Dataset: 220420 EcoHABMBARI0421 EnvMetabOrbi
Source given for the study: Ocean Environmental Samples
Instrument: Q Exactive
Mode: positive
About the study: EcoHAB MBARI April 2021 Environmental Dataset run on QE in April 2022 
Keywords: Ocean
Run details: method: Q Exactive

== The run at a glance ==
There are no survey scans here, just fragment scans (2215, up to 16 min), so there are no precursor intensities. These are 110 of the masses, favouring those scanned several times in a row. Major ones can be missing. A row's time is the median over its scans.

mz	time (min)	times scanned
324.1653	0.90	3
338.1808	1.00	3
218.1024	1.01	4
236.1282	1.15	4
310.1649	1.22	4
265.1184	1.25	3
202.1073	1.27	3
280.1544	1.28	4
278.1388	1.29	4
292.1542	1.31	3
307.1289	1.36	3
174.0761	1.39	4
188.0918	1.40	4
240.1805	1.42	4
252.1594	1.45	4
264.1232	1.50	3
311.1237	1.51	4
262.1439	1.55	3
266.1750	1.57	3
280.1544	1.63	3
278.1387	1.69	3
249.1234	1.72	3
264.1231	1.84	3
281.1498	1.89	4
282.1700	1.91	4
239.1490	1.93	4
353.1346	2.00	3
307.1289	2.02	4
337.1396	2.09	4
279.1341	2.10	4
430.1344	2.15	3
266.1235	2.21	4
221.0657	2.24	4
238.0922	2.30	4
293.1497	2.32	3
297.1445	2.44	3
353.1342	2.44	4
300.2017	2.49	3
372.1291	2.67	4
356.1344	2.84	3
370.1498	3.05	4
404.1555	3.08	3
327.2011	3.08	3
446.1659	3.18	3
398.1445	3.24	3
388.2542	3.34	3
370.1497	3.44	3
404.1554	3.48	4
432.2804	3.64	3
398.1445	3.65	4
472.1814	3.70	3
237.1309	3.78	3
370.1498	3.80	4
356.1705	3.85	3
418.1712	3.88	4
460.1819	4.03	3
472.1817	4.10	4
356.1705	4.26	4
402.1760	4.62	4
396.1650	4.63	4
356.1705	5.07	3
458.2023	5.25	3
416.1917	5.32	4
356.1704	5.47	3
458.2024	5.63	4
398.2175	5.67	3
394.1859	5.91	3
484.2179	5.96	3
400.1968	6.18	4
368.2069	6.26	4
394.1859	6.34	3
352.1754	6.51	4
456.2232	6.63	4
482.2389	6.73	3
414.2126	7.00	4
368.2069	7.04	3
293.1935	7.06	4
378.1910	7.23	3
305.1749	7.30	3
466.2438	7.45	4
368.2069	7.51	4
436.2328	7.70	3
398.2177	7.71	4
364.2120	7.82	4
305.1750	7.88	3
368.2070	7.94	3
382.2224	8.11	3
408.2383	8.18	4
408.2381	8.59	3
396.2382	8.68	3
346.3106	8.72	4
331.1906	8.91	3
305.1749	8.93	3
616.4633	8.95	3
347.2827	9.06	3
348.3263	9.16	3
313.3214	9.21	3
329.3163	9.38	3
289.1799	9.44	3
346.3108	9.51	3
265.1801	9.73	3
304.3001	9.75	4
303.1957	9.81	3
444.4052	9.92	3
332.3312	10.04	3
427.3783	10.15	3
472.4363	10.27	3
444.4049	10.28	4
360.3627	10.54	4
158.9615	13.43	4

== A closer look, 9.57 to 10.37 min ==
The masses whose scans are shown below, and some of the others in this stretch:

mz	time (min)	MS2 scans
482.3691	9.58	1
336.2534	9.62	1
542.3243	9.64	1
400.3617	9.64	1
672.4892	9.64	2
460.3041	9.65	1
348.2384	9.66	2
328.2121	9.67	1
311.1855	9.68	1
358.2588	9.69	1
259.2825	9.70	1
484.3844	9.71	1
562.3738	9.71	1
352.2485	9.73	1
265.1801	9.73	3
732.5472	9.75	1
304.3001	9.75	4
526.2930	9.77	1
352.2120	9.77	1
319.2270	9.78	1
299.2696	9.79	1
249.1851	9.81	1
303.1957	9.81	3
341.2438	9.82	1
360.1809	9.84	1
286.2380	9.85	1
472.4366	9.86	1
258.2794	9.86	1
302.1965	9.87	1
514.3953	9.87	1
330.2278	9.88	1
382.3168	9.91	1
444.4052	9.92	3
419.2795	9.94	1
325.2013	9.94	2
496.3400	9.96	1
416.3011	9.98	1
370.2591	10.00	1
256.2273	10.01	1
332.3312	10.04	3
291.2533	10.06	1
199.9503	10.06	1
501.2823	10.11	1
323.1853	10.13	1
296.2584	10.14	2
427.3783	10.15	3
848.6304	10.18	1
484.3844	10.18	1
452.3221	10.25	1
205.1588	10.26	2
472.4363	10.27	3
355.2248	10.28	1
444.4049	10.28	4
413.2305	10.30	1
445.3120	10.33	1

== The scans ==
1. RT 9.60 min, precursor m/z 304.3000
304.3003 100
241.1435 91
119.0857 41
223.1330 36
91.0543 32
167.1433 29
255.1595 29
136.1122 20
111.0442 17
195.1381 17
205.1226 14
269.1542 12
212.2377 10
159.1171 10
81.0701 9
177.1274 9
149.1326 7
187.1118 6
The ion is C21H38N+. Much of the strong signal is not assigned to this ion.

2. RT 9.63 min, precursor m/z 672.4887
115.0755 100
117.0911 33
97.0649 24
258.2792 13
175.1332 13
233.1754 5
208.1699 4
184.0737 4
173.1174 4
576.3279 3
C33H70NO12+; most likely C33H66O12 as [M+NH4]+. No structure assigned. Estimated probability 0.83.
Candidates for C33H66O12 [M+NH4]+, with the chance of each:
CC(O)COC(C)COC(C)COC(C)COC(C)COC(C)COC(C)COC(C)COC(C)COC(C)COCC1CO1 (in silico) 0.13
not listed 0.87
Peak formulas, by exact mass:
97.0649 C6H9O+
115.0755 C6H11O2+
117.0911 C6H13O2+
175.1332 C9H19O3+
208.1699 C13H22NO+
233.1754 C12H25O4+
258.2792 C16H36NO+

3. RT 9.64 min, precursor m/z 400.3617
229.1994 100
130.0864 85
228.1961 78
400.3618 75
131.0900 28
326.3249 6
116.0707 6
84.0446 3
Best ion formula, uncertain: C23H47N2O3+. What was isolated is the M+1 isotope of that ion. Estimated probability 0.67.

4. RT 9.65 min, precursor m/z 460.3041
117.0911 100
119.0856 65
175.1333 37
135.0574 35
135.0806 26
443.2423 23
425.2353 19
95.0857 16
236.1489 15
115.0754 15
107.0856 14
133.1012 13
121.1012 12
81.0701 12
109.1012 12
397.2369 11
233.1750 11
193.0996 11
Small ions: 135.0806 C9H11O+, 133.1012 C10H13+, 121.1012 C9H13+, 119.0856 C9H11+, 117.0911 C6H13O2+, 115.0754 C6H11O2+, 109.1012 C8H13+, 107.0856 C8H11+, 95.0857 C7H11+, 81.0701 C6H9+.

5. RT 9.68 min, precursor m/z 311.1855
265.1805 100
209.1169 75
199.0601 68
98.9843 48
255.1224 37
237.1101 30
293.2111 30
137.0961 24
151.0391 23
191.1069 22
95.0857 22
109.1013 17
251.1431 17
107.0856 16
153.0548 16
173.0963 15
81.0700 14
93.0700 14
C17H27O5+; most likely C17H26O5 as [M+H]+. No structure assigned. Estimated probability 0.88.
Peak formulas, by exact mass:
81.0700 C6H9+
93.0700 C7H9+
95.0857 C7H11+
107.0856 C8H11+
109.1013 C8H13+
137.0961 C9H13O+ loss of C8H14O4
151.0391 C8H7O3+ loss of C9H20O2
153.0548 C8H9O3+ loss of C9H18O2
191.1069 C12H15O2+ loss of C5H12O3
199.0601 C9H11O5+ loss of C8H16
209.1169 C12H17O3+ loss of C5H10O2
255.1224 C13H19O5+ loss of C4H8
265.1805 C16H25O3+ loss of CH2O2

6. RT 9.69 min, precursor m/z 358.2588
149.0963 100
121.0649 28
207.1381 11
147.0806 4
Best ion formula, uncertain: C19H36NO5+. This scan alone may not settle the call. Estimated probability 0.76.
Peak formulas, by exact mass:
121.0649 C8H9O+
149.0963 C10H13O+

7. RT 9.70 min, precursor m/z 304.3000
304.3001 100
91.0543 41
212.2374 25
[M]+ of C21H38N: Benzododecinium, CCCCCCCCCCCC[N+](C)(C)Cc1ccccc1, or an isomer much like it. Estimated probability 0.97.
Peak formulas, by exact mass:
91.0543 C7H7+
212.2374 C14H30N+ loss of C7H8
304.3001 precursor

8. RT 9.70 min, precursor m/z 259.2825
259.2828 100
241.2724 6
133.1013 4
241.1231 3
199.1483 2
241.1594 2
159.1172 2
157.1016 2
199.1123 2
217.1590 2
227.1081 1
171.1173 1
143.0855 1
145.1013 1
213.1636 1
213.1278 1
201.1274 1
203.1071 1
Precursor loses H2O to 241.2724.

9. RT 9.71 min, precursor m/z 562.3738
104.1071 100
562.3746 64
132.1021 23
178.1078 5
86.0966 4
[M+H]+ of C32H51NO7; a weak lead is LDGCC 22:6, CCC=CCC=CCC=CCC=CCC=CCC=CCCC(=O)OCC(O)COC(OCC[N+](C)(C)C)C(=O)[O-] or something close to it. Estimated probability 0.67. Likely class: Glycerolipids.
Peak formulas, by exact mass:
86.0966 C5H12N+
104.1071 C5H14NO+
132.1021 C6H14NO2+
178.1078 C7H16NO4+
562.3746 precursor

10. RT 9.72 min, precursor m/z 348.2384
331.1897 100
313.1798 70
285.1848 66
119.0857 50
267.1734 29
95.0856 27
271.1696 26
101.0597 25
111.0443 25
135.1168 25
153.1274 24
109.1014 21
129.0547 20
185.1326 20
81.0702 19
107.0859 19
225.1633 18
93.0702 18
C17H34NO6+; most likely C17H30O6 as [M+NH4]+. No structure assigned. Estimated probability 0.88.
Peak formulas, by exact mass:
81.0702 C6H9+
93.0702 C7H9+
95.0856 C7H11+
101.0597 C5H9O2+
107.0859 C8H11+
109.1014 C8H13+
111.0443 C6H7O2+
119.0857 C9H11+
129.0547 C6H9O3+
135.1168 C10H15+
153.1274 C10H17O+ loss of C7H17NO5
185.1326 C14H17+

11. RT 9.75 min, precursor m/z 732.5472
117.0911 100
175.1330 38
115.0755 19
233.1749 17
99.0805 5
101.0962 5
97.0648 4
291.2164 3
[M+NH4]+ of C36H74O13, probably PPG (12), CC(O)COC(C)COC(C)COC(C)COC(C)COC(C)COC(C)COC(C)COC(C)COC(C)COC(C)COC(C)CO. Estimated probability 0.89.
Candidates for C36H74O13 [M+NH4]+, with the chance of each:
PPG (12), CC(O)COC(C)COC(C)COC(C)COC(C)COC(C)COC(C)COC(C)COC(C)COC(C)COC(C)COC(C)CO 0.89
not listed 0.11
Peak formulas, by exact mass:
99.0805 C6H11O+
101.0962 C6H13O+
115.0755 C6H11O2+
117.0911 C6H13O2+
175.1330 C9H19O3+
233.1749 C12H25O4+

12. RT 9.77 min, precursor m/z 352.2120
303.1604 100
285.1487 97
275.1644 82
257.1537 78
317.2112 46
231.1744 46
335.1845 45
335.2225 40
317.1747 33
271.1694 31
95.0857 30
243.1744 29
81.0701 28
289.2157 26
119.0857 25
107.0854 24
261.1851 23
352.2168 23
C19H30NO5+; most likely C19H26O5 as [M+NH4]+. No structure assigned. Estimated probability 0.98.
Peak formulas, by exact mass:
81.0701 C6H9+
95.0857 C7H11+
107.0854 C8H11+
119.0857 C9H11+
231.1744 C16H23O+ loss of C3H7NO4
243.1744 C17H23O+ loss of C2H7NO4
257.1537 C17H21O2+
261.1851 C17H25O2+ loss of C2H5NO3
271.1694 C18H23O2+
275.1644 C17H23O3+ loss of C2H7NO2
285.1487 C18H21O3+
317.1747 C19H25O4+ loss of H2O + NH3
335.1845 C19H27O5+ loss of NH3

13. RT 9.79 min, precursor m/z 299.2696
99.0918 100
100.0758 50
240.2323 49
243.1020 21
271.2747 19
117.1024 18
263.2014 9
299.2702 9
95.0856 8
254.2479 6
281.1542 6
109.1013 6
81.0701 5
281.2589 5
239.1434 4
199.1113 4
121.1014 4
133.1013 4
C17H35N2O2+; most likely C17H34N2O2 as [M+H]+. No structure assigned. Estimated probability 0.75.
Peak formulas, by exact mass:
81.0701 C6H9+
95.0856 C7H11+
99.0918 C5H11N2+
100.0758 C5H10NO+ loss of C12H25NO
109.1013 C8H13+ loss of C9H22N2O2
117.1024 C5H13N2O+ loss of C12H22O
240.2323 C15H30NO+ loss of C2H5NO
254.2479 C16H32NO+ loss of CH3NO
271.2747 C16H35N2O+ loss of CO
281.2589 C17H33N2O+ loss of H2O
299.2702 precursor

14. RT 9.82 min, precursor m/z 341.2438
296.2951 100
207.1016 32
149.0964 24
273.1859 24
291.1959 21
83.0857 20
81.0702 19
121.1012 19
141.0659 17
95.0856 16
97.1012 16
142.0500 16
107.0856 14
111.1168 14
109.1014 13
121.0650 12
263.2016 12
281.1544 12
Best ion formula, uncertain: C18H33N2O4+. The call may need more than this one scan. Estimated probability 0.60.
Peak formulas, by exact mass:
81.0702 C6H9+
83.0857 C6H11+
95.0856 C7H11+
97.1012 C7H13+
107.0856 C8H11+
109.1014 C8H13+
111.1168 C8H15+
121.0650 C8H9O+
121.1012 C9H13+
141.0659 C6H9N2O2+
142.0500 C6H8NO3+ loss of C12H25NO
149.0964 C10H13O+ loss of C8H20N2O3
263.2016 C17H27O2+ loss of CH6N2O2

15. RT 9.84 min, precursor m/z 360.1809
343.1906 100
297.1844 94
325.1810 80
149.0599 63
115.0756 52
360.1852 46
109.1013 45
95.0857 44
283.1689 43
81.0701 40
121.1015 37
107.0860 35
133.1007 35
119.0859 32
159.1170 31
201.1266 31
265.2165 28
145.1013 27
The ion is C20H26NO5+. Estimated probability 0.93.
Peak formulas, by exact mass:
81.0701 C6H9+
95.0857 C7H11+
107.0860 C8H11+
109.1013 C8H13+
115.0756 C6H11O2+
119.0859 C9H11+
121.1015 C9H13+
133.1007 C10H13+
145.1013 C11H13+
149.0599 C9H9O2+
159.1170 C12H15+
283.1689 C19H23O2+ loss of CH3NO3
360.1852 precursor

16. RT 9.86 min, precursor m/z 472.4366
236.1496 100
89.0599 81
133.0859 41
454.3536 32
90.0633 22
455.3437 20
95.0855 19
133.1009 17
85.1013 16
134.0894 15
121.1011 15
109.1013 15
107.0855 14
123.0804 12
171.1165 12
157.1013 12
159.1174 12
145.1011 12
Small ions: 171.1165 C13H15+, 159.1174 C12H15+, 157.1013 C12H13+, 145.1011 C11H13+, 133.1009 C10H13+, 133.0859 C6H13O3+, 123.0804 C8H11O+, 121.1011 C9H13+, 109.1013 C8H13+, 107.0855 C8H11+, 95.0855 C7H11+, 89.0599 C4H9O2+, 85.1013 C6H13+.

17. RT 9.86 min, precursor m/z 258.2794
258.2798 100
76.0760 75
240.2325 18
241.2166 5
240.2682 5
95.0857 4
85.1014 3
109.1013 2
C16H36NO+; most likely C16H35NO as [M+H]+. No structure assigned. Estimated probability 0.78.
Candidates for C16H35NO [M+H]+, with the chance of each:
CCCCCCCCCCCC(C)NCCCO (in silico) 0.12
CCCCCCCCCCCC(C)NCC(C)O (in silico) 0.06
not listed 0.82
Peak formulas, by exact mass:
76.0760 C3H10NO+ loss of C13H26
95.0857 C7H11+
240.2682 C16H34N+ loss of H2O
258.2798 precursor

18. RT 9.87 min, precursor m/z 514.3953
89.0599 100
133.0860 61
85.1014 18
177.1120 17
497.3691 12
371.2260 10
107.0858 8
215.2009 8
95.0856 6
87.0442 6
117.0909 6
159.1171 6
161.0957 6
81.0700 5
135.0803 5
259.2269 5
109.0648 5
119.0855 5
[M+NH4]+ of C25H52O9; a weak lead is CCCCCCCCCOCCOCCOCCOCCOCCOCCOCCOCCO or something close to it. Estimated probability 0.50. Likely class: Organooxygen compounds.
Candidates for C25H52O9 [M+NH4]+, with the chance of each:
CCCCCCCCCOCCOCCOCCOCCOCCOCCOCCOCCO 0.27
not listed 0.73
Peak formulas, by exact mass:
81.0700 C6H9+
85.1014 C6H13+
87.0442 C4H7O2+
89.0599 C4H9O2+
95.0856 C7H11+
107.0858 C8H11+
109.0648 C7H9O+
117.0909 C6H13O2+
119.0855 C9H11+
133.0860 C6H13O3+
135.0803 C9H11O+
159.1171 C12H15+
161.0957 C11H13O+
177.1120 C8H17O4+
215.2009 C13H27O2+
259.2269 C15H31O3+
497.3691 C25H53O9+ loss of NH3

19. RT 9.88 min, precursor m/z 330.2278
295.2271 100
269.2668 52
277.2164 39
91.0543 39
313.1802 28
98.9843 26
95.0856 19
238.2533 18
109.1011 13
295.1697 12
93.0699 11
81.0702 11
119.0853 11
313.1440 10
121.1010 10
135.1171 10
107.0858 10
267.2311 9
C17H32NO5+; most likely C17H28O5 as [M+NH4]+. No structure assigned. Much of the strong signal is not assigned to this ion.

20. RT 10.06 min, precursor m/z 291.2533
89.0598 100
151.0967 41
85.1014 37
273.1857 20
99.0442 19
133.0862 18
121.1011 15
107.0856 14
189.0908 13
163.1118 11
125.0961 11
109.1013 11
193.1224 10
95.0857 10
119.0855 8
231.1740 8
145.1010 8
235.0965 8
Best ion formula, uncertain: C16H35O4+. Estimated probability 0.87.
Candidates for C16H34O4 [M+H]+, with the chance of each:
2-[2-(2-decoxyethoxy)ethoxy]ethanol, CCCCCCCCCCOCCOCCOCCO 0.45
2-[2-[2-(3-methylnonoxy)ethoxy]ethoxy]ethanol, CCCCCCC(C)CCOCCOCCOCCO 0.03
not listed 0.52
Peak formulas, by exact mass:
85.1014 C6H13+
95.0857 C7H11+
99.0442 C5H7O2+
107.0856 C8H11+
109.1013 C8H13+
119.0855 C9H11+
121.1011 C9H13+
125.0961 C8H13O+
151.0967 C6H15O4+ loss of C10H20

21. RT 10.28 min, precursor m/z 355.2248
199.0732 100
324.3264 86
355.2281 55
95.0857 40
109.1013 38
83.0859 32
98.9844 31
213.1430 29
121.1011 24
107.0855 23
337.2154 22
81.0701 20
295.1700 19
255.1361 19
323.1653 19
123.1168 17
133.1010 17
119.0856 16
Precursor loses H2O to 337.2154. Small ions: 133.1010 C10H13+, 123.1168 C9H15+, 121.1011 C9H13+, 119.0856 C9H11+, 109.1013 C8H13+, 107.0855 C8H11+, 95.0857 C7H11+, 83.0859 C6H11+, 81.0701 C6H9+.

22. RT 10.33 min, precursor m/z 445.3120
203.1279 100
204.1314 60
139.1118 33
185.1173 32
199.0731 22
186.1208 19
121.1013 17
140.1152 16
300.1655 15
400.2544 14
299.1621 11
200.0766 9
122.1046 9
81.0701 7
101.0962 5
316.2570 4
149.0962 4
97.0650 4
C20H47NO7P+; most likely C20H43O7P as [M+NH4]+. No structure assigned. What was isolated is the M+1 isotope of that ion. Estimated probability 0.73.

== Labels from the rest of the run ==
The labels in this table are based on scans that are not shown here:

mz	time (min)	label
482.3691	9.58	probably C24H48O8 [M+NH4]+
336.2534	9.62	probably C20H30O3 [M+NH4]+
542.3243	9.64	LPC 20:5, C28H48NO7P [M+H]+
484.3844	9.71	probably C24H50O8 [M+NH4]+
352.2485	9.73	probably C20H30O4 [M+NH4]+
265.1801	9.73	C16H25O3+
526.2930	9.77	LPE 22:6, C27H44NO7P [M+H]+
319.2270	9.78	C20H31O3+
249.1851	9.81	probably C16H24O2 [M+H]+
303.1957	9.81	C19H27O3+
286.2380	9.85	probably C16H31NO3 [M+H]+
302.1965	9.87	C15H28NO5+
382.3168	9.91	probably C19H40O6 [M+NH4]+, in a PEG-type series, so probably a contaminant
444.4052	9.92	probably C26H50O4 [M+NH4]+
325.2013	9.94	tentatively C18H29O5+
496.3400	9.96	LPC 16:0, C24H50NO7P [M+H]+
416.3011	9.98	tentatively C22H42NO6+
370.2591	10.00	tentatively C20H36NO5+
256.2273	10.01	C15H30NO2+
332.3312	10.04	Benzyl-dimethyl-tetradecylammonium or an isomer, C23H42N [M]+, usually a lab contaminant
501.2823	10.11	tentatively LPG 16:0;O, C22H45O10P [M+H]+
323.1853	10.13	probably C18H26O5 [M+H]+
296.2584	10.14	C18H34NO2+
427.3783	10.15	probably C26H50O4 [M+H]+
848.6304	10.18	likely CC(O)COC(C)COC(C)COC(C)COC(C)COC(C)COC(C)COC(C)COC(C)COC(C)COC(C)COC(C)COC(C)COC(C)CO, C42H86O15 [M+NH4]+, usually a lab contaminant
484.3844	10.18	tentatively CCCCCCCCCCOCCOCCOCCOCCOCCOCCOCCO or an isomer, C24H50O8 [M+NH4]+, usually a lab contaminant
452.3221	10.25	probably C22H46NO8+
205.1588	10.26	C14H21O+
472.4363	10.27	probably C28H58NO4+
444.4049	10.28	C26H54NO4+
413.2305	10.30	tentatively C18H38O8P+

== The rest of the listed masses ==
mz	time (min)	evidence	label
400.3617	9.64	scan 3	perhaps an isotope peak of C23H47N2O3+
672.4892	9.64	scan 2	probably C33H66O12 [M+NH4]+
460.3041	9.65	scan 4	not assigned
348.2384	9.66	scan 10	probably C17H30O6 [M+NH4]+
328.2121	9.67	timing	probably [M+NH4]+ of the molecule that gives 311.1855 (C17H26O5)
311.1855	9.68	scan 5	probably C17H26O5 [M+H]+
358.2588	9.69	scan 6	tentatively C19H36NO5+
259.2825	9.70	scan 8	not assigned
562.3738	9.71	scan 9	tentatively LDGCC 22:6 or an isomer, C32H51NO7 [M+H]+
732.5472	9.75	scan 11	likely PPG (12), C36H74O13 [M+NH4]+, usually a lab contaminant
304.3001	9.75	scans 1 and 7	Benzododecinium or an isomer, C21H38N [M]+, usually a lab contaminant
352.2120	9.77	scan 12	probably C19H26O5 [M+NH4]+
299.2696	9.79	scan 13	probably C17H34N2O2 [M+H]+
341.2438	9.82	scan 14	tentatively C18H33N2O4+
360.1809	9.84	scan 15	C20H26NO5+
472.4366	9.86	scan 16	not assigned
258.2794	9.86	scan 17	probably C16H35NO [M+H]+
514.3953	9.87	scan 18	tentatively CCCCCCCCCOCCOCCOCCOCCOCCOCCOCCOCCO or an isomer, C25H52O9 [M+NH4]+, usually a lab contaminant
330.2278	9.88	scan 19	probably C17H28O5 [M+NH4]+ (the spectrum may be mixed)
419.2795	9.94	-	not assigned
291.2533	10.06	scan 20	tentatively C16H35O4+
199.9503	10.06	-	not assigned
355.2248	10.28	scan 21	not assigned
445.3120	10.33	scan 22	perhaps an isotope peak of C20H47NO7P+

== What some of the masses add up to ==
- At 9.68 min, 2 masses probably come from one molecule, C17H26O5: 311.1855 [M+H]+ and 328.2121 [M+NH4]+.